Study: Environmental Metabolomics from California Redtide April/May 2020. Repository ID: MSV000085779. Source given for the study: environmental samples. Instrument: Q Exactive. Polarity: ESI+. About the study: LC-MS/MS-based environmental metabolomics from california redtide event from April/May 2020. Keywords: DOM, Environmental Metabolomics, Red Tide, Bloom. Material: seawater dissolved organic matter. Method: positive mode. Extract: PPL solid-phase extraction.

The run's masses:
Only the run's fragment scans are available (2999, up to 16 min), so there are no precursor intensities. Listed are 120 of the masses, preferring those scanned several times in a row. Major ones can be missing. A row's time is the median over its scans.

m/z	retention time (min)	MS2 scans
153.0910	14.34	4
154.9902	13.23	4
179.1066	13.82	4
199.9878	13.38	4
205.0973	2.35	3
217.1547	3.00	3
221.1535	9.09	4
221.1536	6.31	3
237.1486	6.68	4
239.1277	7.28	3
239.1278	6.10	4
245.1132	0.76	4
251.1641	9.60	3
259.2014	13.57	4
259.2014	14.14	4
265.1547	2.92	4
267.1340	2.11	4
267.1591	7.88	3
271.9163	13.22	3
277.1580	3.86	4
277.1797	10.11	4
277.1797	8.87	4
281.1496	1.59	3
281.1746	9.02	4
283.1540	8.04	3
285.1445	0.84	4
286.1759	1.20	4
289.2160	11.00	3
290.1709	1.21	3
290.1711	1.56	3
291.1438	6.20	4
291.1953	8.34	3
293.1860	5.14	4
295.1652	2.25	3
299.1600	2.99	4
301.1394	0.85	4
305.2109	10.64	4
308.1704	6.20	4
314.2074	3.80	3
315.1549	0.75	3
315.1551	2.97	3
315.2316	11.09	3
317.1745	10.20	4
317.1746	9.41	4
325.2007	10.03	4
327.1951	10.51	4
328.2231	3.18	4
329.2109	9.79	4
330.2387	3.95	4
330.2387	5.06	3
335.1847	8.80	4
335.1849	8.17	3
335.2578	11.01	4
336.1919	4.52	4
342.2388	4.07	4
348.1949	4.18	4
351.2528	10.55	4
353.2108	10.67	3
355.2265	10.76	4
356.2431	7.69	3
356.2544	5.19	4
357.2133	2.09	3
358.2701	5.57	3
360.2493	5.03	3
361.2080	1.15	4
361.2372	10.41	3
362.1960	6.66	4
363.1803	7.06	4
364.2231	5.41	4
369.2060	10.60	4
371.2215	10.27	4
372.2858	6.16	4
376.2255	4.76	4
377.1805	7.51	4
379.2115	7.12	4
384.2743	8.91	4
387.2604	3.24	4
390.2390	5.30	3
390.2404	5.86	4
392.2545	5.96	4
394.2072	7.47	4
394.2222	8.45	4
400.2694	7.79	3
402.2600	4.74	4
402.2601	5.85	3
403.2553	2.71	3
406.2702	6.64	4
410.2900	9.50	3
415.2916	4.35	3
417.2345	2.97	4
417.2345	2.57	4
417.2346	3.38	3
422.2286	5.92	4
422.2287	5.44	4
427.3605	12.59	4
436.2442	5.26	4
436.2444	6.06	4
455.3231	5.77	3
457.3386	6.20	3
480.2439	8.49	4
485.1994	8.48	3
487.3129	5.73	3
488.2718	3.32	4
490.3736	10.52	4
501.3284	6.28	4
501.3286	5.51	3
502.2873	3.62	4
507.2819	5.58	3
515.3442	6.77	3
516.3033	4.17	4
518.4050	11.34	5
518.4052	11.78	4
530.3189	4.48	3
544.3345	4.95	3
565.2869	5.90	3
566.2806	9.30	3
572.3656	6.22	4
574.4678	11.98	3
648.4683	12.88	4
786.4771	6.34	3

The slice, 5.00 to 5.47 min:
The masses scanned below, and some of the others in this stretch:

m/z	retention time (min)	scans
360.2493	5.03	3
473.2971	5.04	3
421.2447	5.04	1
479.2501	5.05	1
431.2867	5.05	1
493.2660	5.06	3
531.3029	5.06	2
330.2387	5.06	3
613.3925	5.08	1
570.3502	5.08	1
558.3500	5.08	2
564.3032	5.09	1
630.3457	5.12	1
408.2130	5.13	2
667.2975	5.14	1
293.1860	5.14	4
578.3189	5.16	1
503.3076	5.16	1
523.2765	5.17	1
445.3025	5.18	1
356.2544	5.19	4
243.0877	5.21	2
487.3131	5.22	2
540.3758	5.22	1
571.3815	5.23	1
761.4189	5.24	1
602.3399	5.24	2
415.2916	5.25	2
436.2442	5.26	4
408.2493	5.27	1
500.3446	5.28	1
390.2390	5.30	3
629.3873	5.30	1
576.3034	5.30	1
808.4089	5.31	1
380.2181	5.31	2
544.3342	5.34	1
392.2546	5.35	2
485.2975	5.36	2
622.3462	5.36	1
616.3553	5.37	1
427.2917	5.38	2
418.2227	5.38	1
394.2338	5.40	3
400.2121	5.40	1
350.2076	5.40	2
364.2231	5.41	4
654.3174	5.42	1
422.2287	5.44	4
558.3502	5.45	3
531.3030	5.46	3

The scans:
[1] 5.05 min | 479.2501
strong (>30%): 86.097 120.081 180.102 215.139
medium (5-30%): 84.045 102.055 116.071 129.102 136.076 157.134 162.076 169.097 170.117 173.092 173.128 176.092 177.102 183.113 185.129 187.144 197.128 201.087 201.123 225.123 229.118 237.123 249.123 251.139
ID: Ion C23H35N4O7+, likely [M+H]+ of C23H34N4O7; structure open.
Fragment ions: 84.045: C4H6NO+; 86.097: C5H12N+; 102.055: C4H8NO2+; 116.071: C5H10NO2+; 120.081: C8H10N+; 129.102: C6H13N2O+; 136.076: C8H10NO+; 157.134: C8H17N2O+; 162.076: C6H12NO4+; 169.097: C8H13N2O2+; 170.117: C9H16NO2+; 173.092: C7H13N2O3+; 173.128: C8H17N2O2+; 176.092: C7H14NO4+; 177.102: C10H13N2O+; 180.102: C10H14NO2+; 183.113: C9H15N2O2+; 185.129: C9H17N2O2+; 187.144: C9H19N2O2+; 197.128: C10H17N2O2+; 201.087: C8H13N2O4+; 201.123: C9H17N2O3+; 215.139: C10H19N2O3+; 225.123: C11H17N2O3+; 229.118: C10H17N2O4+; 237.123: C12H17N2O3+; 249.123: C13H17N2O3+; 251.139: C13H19N2O3+

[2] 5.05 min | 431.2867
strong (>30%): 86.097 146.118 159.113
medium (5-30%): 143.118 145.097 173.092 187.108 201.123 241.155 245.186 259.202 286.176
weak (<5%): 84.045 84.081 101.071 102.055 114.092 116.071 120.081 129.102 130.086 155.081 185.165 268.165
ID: Ion formula probably C20H39N4O6+.
Fragment ions: 86.097: C5H12N+; 143.118: C7H15N2O+; 145.097: C6H13N2O2+; 146.118: C7H16NO2+; 159.113: C7H15N2O2+; 173.092: C7H13N2O3+; 187.108: C8H15N2O3+; 201.123: C9H17N2O3+; 241.155: C12H21N2O3+ (C8H18N2O3 lost); 245.186: C12H25N2O3+ (C8H14N2O3 lost); 259.202: C13H27N2O3+ (C7H12N2O3 lost); 268.165: C13H22N3O3+ (C7H17NO3 lost); 286.176: C13H24N3O4+ (C7H15NO2 lost)

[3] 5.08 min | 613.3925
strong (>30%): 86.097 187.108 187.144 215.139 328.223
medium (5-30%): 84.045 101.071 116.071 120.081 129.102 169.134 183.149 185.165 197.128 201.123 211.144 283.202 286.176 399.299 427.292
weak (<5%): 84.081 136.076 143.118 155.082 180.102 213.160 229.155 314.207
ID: [M+H]+ of C29H52N6O8; a weak lead is CCC(C)C(NC(=O)C(N)C(C)O)C(=O)NC(CC(C)C)C(=O)NC(C)C(=O)N1CCCC1C(=O)NC(C(=O)O)C(C)C or something close to it.
Fragment ions: 84.045: C4H6NO+; 84.081: C5H10N+; 86.097: C5H12N+; 101.071: C4H9N2O+; 116.071: C5H10NO2+; 120.081: C8H10N+; 129.102: C6H13N2O+; 136.076: C8H10NO+; 143.118: C7H15N2O+; 155.082: C7H11N2O2+; 169.134: C9H17N2O+; 180.102: C10H14NO2+; 183.149: C10H19N2O+; 185.165: C10H21N2O+; 187.108: C8H15N2O3+; 187.144: C9H19N2O2+; 197.128: C10H17N2O2+; 201.123: C9H17N2O3+; 211.144: C11H19N2O2+; 213.160: C11H21N2O2+; 215.139: C10H19N2O3+; 229.155: C11H21N2O3+; 283.202: C15H27N2O3+; 286.176: C13H24N3O4+; 328.223: C16H30N3O4+; 427.292: C21H39N4O5+ (C8H14N2O3 lost)

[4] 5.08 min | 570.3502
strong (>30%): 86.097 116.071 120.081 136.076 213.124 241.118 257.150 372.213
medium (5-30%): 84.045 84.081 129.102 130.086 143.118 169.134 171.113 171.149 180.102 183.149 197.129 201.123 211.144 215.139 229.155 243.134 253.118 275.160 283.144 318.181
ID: Ion formula probably C27H48N5O8+. The call may need more than this one scan.
Fragment ions: 84.045: C4H6NO+; 84.081: C5H10N+; 86.097: C5H12N+; 116.071: C5H10NO2+; 120.081: C8H10N+; 129.102: C6H13N2O+; 130.086: C6H12NO2+; 136.076: C8H10NO+; 143.118: C7H15N2O+; 169.134: C9H17N2O+; 171.113: C8H15N2O2+; 171.149: C9H19N2O+; 180.102: C10H14NO2+; 183.149: C10H19N2O+; 197.129: C10H17N2O2+; 201.123: C9H17N2O3+; 211.144: C11H19N2O2+; 213.124: C10H17N2O3+; 215.139: C10H19N2O3+; 229.155: C11H21N2O3+; 241.118: C11H17N2O4+; 243.134: C11H19N2O4+; 253.118: C12H17N2O4+; 257.150: C12H21N2O4+; 275.160: C12H23N2O5+; 283.144: C17H19N2O2+; 318.181: C17H24N3O3+; 372.213: C17H30N3O6+ (C10H18N2O2 lost)

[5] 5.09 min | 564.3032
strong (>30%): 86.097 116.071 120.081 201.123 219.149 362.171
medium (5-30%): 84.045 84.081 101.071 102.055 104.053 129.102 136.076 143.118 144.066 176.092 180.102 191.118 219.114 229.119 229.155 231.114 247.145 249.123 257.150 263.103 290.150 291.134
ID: Ion formula probably C27H42N5O8+. The call may need more than this one scan.
Fragment ions: 84.045: C4H6NO+; 84.081: C5H10N+; 86.097: C5H12N+; 101.071: C4H9N2O+; 102.055: C4H8NO2+; 116.071: C5H10NO2+; 120.081: C8H10N+; 129.102: C6H13N2O+; 136.076: C8H10NO+; 143.118: C7H15N2O+; 144.066: C6H10NO3+; 176.092: C7H14NO4+; 180.102: C10H14NO2+; 191.118: C11H15N2O+; 201.123: C9H17N2O3+; 219.149: C13H19N2O+; 229.119: C10H17N2O4+; 229.155: C11H21N2O3+; 247.145: C14H19N2O2+; 249.123: C13H17N2O3+; 257.150: C12H21N2O4+; 263.103: C13H15N2O4+; 290.150: C15H20N3O3+; 291.134: C15H19N2O4+; 362.171: C18H24N3O5+

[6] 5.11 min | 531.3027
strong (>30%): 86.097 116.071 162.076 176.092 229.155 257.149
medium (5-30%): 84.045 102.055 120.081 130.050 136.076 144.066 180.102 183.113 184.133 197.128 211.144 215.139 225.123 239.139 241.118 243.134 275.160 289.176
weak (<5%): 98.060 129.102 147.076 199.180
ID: Ion C24H43N4O9+, likely [M+H]+ of C24H42N4O9; structure open.
Fragment ions: 84.045: C4H6NO+; 86.097: C5H12N+; 98.060: C5H8NO+; 102.055: C4H8NO2+; 116.071: C5H10NO2+; 120.081: C8H10N+; 129.102: C6H13N2O+; 130.050: C5H8NO3+; 136.076: C8H10NO+; 144.066: C6H10NO3+; 147.076: C5H11N2O3+; 162.076: C6H12NO4+; 176.092: C7H14NO4+; 180.102: C10H14NO2+; 183.113: C9H15N2O2+; 184.133: C10H18NO2+; 197.128: C10H17N2O2+; 199.180: C11H23N2O+; 211.144: C11H19N2O2+; 215.139: C10H19N2O3+; 225.123: C11H17N2O3+; 229.155: C11H21N2O3+; 239.139: C12H19N2O3+; 241.118: C11H17N2O4+; 243.134: C11H19N2O4+; 257.149: C12H21N2O4+; 275.160: C12H23N2O5+; 289.176: C13H25N2O5+

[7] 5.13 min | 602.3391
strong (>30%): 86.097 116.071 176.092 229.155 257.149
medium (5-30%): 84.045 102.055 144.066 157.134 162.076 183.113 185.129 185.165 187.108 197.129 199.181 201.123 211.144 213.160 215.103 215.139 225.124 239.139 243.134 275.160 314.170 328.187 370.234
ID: Ion formula probably C27H48N5O10+. The call may need more than this one scan.
Candidates for C27H47N5O10 [M+H]+, with the chance of each: O=C1CCC(=O)N(O)CCCCCNC(=O)CCC(=O)N(O)CCCCCOC(=O)CCC(=O)N(O)CCCCCN1: 0.18; none of these: 0.82
Fragment ions: 84.045: C4H6NO+; 86.097: C5H12N+; 102.055: C4H8NO2+; 116.071: C5H10NO2+; 144.066: C6H10NO3+; 157.134: C8H17N2O+; 162.076: C6H12NO4+; 176.092: C7H14NO4+; 183.113: C9H15N2O2+; 185.129: C9H17N2O2+; 185.165: C10H21N2O+; 187.108: C8H15N2O3+; 197.129: C10H17N2O2+; 199.181: C11H23N2O+; 201.123: C9H17N2O3+; 211.144: C11H19N2O2+; 213.160: C11H21N2O2+; 215.103: C9H15N2O4+; 215.139: C10H19N2O3+; 225.124: C11H17N2O3+; 229.155: C11H21N2O3+; 239.139: C12H19N2O3+; 243.134: C11H19N2O4+; 257.149: C12H21N2O4+; 275.160: C12H23N2O5+; 328.187: C15H26N3O5+; 370.234: C18H32N3O5+

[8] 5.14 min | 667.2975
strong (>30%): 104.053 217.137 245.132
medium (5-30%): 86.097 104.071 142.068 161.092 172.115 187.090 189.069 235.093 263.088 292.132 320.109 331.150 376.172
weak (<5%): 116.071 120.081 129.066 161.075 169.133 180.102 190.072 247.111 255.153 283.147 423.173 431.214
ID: Low-mass fragments fit 161.092 C6H13N2O3+, 104.071 C4H10NO2+, 86.097 C5H12N+. Often a marker: 86.097 (leucine or isoleucine immonium); isomers are possible.

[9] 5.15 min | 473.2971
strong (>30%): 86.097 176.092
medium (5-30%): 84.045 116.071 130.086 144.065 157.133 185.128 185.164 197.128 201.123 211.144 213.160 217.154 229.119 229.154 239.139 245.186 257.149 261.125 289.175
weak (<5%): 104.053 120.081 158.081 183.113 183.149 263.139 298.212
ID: Ion C22H41N4O7+, likely [M+H]+ of C22H40N4O7; structure open. A better scan would help confirm this.
Fragment ions: 84.045: C4H6NO+; 86.097: C5H12N+; 116.071: C5H10NO2+; 130.086: C6H12NO2+; 144.065: C6H10NO3+; 157.133: C8H17N2O+; 176.092: C7H14NO4+; 185.128: C9H17N2O2+; 185.164: C10H21N2O+; 197.128: C10H17N2O2+; 201.123: C9H17N2O3+; 211.144: C11H19N2O2+; 213.160: C11H21N2O2+; 217.154: C10H21N2O3+; 229.119: C10H17N2O4+; 229.154: C11H21N2O3+; 239.139: C12H19N2O3+; 245.186: C12H25N2O3+; 257.149: C12H21N2O4+; 289.175: C13H25N2O5+ (C9H16N2O2 lost)

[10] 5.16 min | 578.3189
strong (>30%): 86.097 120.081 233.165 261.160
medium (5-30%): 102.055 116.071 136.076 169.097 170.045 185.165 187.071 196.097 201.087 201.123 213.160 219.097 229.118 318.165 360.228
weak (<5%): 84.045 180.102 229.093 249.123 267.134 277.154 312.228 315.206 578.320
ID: Ion C28H44N5O8+, likely [M+H]+ of C28H43N5O8; structure open. A better scan would help confirm this.
Fragment ions: 86.097: C5H12N+; 102.055: C4H8NO2+; 116.071: C5H10NO2+; 120.081: C8H10N+; 136.076: C8H10NO+; 169.097: C8H13N2O2+; 170.045: C7H8NO4+; 185.165: C10H21N2O+; 187.071: C7H11N2O4+; 196.097: C10H14NO3+; 201.087: C8H13N2O4+; 201.123: C9H17N2O3+; 213.160: C11H21N2O2+; 219.097: C8H15N2O5+; 229.118: C10H17N2O4+; 233.165: C14H21N2O+; 261.160: C15H21N2O2+; 360.228: C20H30N3O3+; 578.320: C28H44N5O8+ (precursor)

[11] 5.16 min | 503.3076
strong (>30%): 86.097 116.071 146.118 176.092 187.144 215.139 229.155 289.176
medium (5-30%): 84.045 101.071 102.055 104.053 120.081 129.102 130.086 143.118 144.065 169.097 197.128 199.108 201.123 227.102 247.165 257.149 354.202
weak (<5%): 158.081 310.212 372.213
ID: Formula candidates: C23H43N4O8+ 0.21. Low-mass fragments fit 169.097 C8H13N2O2+, 146.118 C7H16NO2+, 144.065 C6H10NO3+, 143.118 C7H15N2O+, 130.086 C6H12NO2+, 129.102 C6H13N2O+, 120.081 C8H10N+, 116.071 C5H10NO2+, 102.055 C4H8NO2+, 101.071 C4H9N2O+, 86.097 C5H12N+, 84.045 C4H6NO+. Often a marker: 86.097 (leucine or isoleucine immonium), 84.045 (glutamate or glutamine fragment); isomers are possible.

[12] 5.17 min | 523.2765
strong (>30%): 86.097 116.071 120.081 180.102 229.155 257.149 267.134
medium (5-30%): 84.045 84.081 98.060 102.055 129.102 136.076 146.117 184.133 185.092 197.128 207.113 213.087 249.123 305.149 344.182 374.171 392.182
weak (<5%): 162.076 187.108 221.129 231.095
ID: Formula candidates: C25H39N4O8+ 0.10. Low-mass fragments fit 146.117 C7H16NO2+, 136.076 C8H10NO+, 129.102 C6H13N2O+, 120.081 C8H10N+, 116.071 C5H10NO2+, 102.055 C4H8NO2+, 98.060 C5H8NO+, 86.097 C5H12N+, 84.081 C5H10N+, 84.045 C4H6NO+. Often a marker: 120.081 (phenylalanine immonium), 86.097 (leucine or isoleucine immonium), 84.045 (glutamate or glutamine fragment); isomers are possible.

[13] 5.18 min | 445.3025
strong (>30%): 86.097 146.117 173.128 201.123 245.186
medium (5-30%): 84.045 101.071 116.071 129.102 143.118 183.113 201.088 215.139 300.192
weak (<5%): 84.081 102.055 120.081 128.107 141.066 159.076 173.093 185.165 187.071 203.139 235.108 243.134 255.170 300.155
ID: Ion C21H41N4O6+, likely [M+H]+ of C21H40N4O6; structure open. A better scan would help confirm this.
Fragment ions: 84.045: C4H6NO+; 86.097: C5H12N+; 101.071: C4H9N2O+; 116.071: C5H10NO2+; 120.081: C8H10N+; 128.107: C7H14NO+; 129.102: C6H13N2O+; 143.118: C7H15N2O+; 146.117: C7H16NO2+; 173.128: C8H17N2O2+; 183.113: C9H15N2O2+; 185.165: C10H21N2O+; 201.088: C8H13N2O4+; 201.123: C9H17N2O3+; 203.139: C9H19N2O3+; 215.139: C10H19N2O3+; 243.134: C11H19N2O4+; 245.186: C12H25N2O3+; 300.192: C14H26N3O4+ (C7H15NO2 lost)

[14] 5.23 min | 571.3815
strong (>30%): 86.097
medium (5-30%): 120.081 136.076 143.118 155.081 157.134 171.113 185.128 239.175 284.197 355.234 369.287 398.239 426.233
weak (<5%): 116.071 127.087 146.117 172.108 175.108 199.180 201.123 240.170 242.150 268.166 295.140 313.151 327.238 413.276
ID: Formula candidates: C27H51N6O7+ 0.28. Low-mass fragments fit 171.113 C8H15N2O2+, 157.134 C8H17N2O+, 155.081 C7H11N2O2+, 143.118 C7H15N2O+, 136.076 C8H10NO+, 120.081 C8H10N+, 86.097 C5H12N+. Often a marker: 86.097 (leucine or isoleucine immonium); isomers are possible.

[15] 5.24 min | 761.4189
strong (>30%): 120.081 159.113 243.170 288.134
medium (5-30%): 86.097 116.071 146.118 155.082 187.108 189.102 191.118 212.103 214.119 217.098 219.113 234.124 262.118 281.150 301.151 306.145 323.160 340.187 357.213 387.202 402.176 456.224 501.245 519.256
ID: Low-mass fragments fit 159.113 C7H15N2O2+, 155.082 C7H11N2O2+, 146.118 C7H16NO2+, 120.081 C8H10N+, 116.071 C5H10NO2+, 86.097 C5H12N+. Often a marker: 120.081 (phenylalanine immonium), 86.097 (leucine or isoleucine immonium); isomers are possible.

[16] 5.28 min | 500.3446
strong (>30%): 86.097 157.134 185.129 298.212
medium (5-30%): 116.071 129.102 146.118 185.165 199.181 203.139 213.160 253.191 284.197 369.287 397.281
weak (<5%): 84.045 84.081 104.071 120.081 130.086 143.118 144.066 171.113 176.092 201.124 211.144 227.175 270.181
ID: Ion C24H46N5O6+, likely [M+H]+ of C24H45N5O6; structure open.
Fragment ions: 84.045: C4H6NO+; 86.097: C5H12N+; 116.071: C5H10NO2+; 120.081: C8H10N+; 129.102: C6H13N2O+; 130.086: C6H12NO2+; 143.118: C7H15N2O+; 146.118: C7H16NO2+; 157.134: C8H17N2O+; 171.113: C8H15N2O2+; 185.129: C9H17N2O2+; 185.165: C10H21N2O+; 199.181: C11H23N2O+; 203.139: C9H19N2O3+; 213.160: C11H21N2O2+; 227.175: C12H23N2O2+; 253.191: C14H25N2O2+; 284.197: C14H26N3O3+; 298.212: C15H28N3O3+; 369.287: C19H37N4O3+ (C5H9NO3 lost); 397.281: C20H37N4O4+ (C4H9NO2 lost)

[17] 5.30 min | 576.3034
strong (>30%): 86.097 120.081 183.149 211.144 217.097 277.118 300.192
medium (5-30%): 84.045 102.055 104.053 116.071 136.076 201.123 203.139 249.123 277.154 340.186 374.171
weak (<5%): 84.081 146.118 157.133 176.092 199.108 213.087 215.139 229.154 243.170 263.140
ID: Ion C28H42N5O8+, likely [M+H]+ of C28H41N5O8; structure open. Likely class: Polypeptides.
Fragment ions: 84.045: C4H6NO+; 86.097: C5H12N+; 102.055: C4H8NO2+; 116.071: C5H10NO2+; 120.081: C8H10N+; 136.076: C8H10NO+; 146.118: C7H16NO2+; 176.092: C7H14NO4+; 183.149: C10H19N2O+; 199.108: C9H15N2O3+; 201.123: C9H17N2O3+; 203.139: C9H19N2O3+; 211.144: C11H19N2O2+; 213.087: C9H13N2O4+; 215.139: C10H19N2O3+; 217.097: C12H13N2O2+; 229.154: C11H21N2O3+; 243.170: C12H23N2O3+; 249.123: C13H17N2O3+; 277.118: C14H17N2O4+; 300.192: C14H26N3O4+; 340.186: C16H26N3O5+; 374.171: C19H24N3O5+

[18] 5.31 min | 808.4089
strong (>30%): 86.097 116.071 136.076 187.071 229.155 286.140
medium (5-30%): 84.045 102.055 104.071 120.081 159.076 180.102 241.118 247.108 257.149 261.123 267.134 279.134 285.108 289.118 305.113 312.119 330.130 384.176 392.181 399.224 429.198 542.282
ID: Low-mass fragments fit 159.076 C6H11N2O3+, 136.076 C8H10NO+, 120.081 C8H10N+, 116.071 C5H10NO2+, 104.071 C4H10NO2+, 102.055 C4H8NO2+, 86.097 C5H12N+, 84.045 C4H6NO+. Often a marker: 136.076 (tyrosine immonium), 120.081 (phenylalanine immonium), 86.097 (leucine or isoleucine immonium); isomers are possible.

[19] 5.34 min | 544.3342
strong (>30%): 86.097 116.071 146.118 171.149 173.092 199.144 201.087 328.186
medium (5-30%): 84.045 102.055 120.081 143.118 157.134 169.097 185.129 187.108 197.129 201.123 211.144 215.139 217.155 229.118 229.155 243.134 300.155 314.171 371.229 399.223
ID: Ion formula probably C25H46N5O8+. The call may need more than this one scan.
Fragment ions: 84.045: C4H6NO+; 86.097: C5H12N+; 102.055: C4H8NO2+; 116.071: C5H10NO2+; 120.081: C8H10N+; 143.118: C7H15N2O+; 146.118: C7H16NO2+; 157.134: C8H17N2O+; 169.097: C8H13N2O2+; 171.149: C9H19N2O+; 173.092: C7H13N2O3+; 185.129: C9H17N2O2+; 187.108: C8H15N2O3+; 197.129: C10H17N2O2+; 199.144: C10H19N2O2+; 201.087: C8H13N2O4+; 201.123: C9H17N2O3+; 211.144: C11H19N2O2+; 215.139: C10H19N2O3+; 217.155: C10H21N2O3+; 229.118: C10H17N2O4+; 229.155: C11H21N2O3+; 243.134: C11H19N2O4+; 300.155: C13H22N3O5+; 314.171: C14H24N3O5+; 328.186: C15H26N3O5+; 371.229: C17H31N4O5+ (C8H15NO3 lost); 399.223: C18H31N4O6+ (C7H15NO2 lost)

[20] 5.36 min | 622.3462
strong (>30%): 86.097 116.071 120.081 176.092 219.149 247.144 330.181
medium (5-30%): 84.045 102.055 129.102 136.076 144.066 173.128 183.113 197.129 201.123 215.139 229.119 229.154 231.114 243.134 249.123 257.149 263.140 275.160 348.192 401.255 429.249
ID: Low-mass fragments fit 173.128 C8H17N2O2+, 144.066 C6H10NO3+, 136.076 C8H10NO+, 129.102 C6H13N2O+, 120.081 C8H10N+, 116.071 C5H10NO2+, 102.055 C4H8NO2+, 86.097 C5H12N+, 84.045 C4H6NO+. Often a marker: 136.076 (tyrosine immonium), 120.081 (phenylalanine immonium), 86.097 (leucine or isoleucine immonium); isomers are possible.

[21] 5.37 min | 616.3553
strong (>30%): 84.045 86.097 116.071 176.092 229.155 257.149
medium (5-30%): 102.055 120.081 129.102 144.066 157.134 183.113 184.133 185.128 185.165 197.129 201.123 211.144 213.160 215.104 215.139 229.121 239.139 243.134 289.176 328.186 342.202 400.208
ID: Formula candidates: C28H50N5O10+ 0.23. Low-mass fragments fit 157.134 C8H17N2O+, 144.066 C6H10NO3+, 129.102 C6H13N2O+, 120.081 C8H10N+, 116.071 C5H10NO2+, 102.055 C4H8NO2+, 86.097 C5H12N+, 84.045 C4H6NO+. Often a marker: 86.097 (leucine or isoleucine immonium), 84.045 (glutamate or glutamine fragment); isomers are possible.

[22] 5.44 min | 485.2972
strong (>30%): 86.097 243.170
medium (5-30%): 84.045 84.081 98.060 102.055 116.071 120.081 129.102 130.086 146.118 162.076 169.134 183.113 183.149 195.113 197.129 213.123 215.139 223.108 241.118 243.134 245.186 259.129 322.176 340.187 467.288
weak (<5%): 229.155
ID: Ion formula probably C23H41N4O7+.
Fragment ions: 84.045: C4H6NO+; 84.081: C5H10N+; 86.097: C5H12N+; 98.060: C5H8NO+; 102.055: C4H8NO2+; 116.071: C5H10NO2+; 120.081: C8H10N+; 129.102: C6H13N2O+; 130.086: C6H12NO2+; 146.118: C7H16NO2+; 162.076: C6H12NO4+; 169.134: C9H17N2O+; 183.113: C9H15N2O2+; 183.149: C10H19N2O+; 195.113: C10H15N2O2+; 197.129: C10H17N2O2+; 213.123: C10H17N2O3+; 215.139: C10H19N2O3+; 223.108: C11H15N2O3+; 229.155: C11H21N2O3+; 241.118: C11H17N2O4+; 243.134: C11H19N2O4+; 243.170: C12H23N2O3+; 245.186: C12H25N2O3+; 259.129: C11H19N2O5+; 322.176: C16H24N3O4+ (C7H17NO3 lost); 340.187: C16H26N3O5+ (C7H15NO2 lost); 467.288: C23H39N4O6+ (H2O lost)

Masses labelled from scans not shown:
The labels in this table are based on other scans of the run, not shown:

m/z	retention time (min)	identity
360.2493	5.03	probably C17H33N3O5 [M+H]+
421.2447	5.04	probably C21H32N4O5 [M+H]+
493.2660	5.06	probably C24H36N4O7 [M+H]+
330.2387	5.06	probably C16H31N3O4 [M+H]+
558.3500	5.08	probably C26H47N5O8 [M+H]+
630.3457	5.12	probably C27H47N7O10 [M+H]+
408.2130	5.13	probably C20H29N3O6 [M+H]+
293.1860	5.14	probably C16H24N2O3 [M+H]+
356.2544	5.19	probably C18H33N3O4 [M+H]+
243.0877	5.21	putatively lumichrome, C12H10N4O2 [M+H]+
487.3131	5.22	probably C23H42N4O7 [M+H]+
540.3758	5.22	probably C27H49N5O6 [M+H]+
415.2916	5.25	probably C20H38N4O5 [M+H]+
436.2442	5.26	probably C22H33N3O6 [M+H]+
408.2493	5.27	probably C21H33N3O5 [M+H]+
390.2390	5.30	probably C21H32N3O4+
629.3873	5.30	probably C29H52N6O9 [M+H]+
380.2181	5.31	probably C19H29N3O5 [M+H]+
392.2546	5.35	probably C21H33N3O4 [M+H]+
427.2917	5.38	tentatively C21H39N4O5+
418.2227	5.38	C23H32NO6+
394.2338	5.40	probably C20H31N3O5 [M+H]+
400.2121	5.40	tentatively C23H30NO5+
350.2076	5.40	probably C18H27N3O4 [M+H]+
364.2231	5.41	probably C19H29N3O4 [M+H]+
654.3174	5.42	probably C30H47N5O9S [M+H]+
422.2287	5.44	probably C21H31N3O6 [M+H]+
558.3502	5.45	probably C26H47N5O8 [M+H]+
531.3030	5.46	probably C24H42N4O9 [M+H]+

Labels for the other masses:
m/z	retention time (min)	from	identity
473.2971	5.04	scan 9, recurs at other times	probably C22H40N4O7 [M+H]+ (perhaps background, or a peak's tail)
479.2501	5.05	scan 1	probably C23H34N4O7 [M+H]+
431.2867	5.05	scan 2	tentatively C20H39N4O6+
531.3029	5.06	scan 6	probably C24H42N4O9 [M+H]+
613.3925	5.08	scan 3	tentatively CCC(C)C(NC(=O)C(N)C(C)O)C(=O)NC(CC(C)C)C(=O)NC(C)C(=O)N1CCCC1C(=O)NC(C(=O)O)C(C)C or an isomer, C29H52N6O8 [M+H]+
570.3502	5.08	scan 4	tentatively C27H48N5O8+
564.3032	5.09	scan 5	tentatively C27H42N5O8+
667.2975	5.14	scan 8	no label
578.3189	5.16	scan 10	probably C28H43N5O8 [M+H]+
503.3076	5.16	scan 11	no label
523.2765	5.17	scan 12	no label
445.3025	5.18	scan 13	probably C21H40N4O6 [M+H]+
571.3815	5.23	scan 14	no label
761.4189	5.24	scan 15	no label
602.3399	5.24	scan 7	tentatively C27H48N5O10+
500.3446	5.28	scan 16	probably C24H45N5O6 [M+H]+
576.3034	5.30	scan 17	probably C28H41N5O8 [M+H]+
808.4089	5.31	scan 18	no label
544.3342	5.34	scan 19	tentatively C25H46N5O8+
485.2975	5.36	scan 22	tentatively C23H41N4O7+
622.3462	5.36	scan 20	no label
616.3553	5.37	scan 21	no label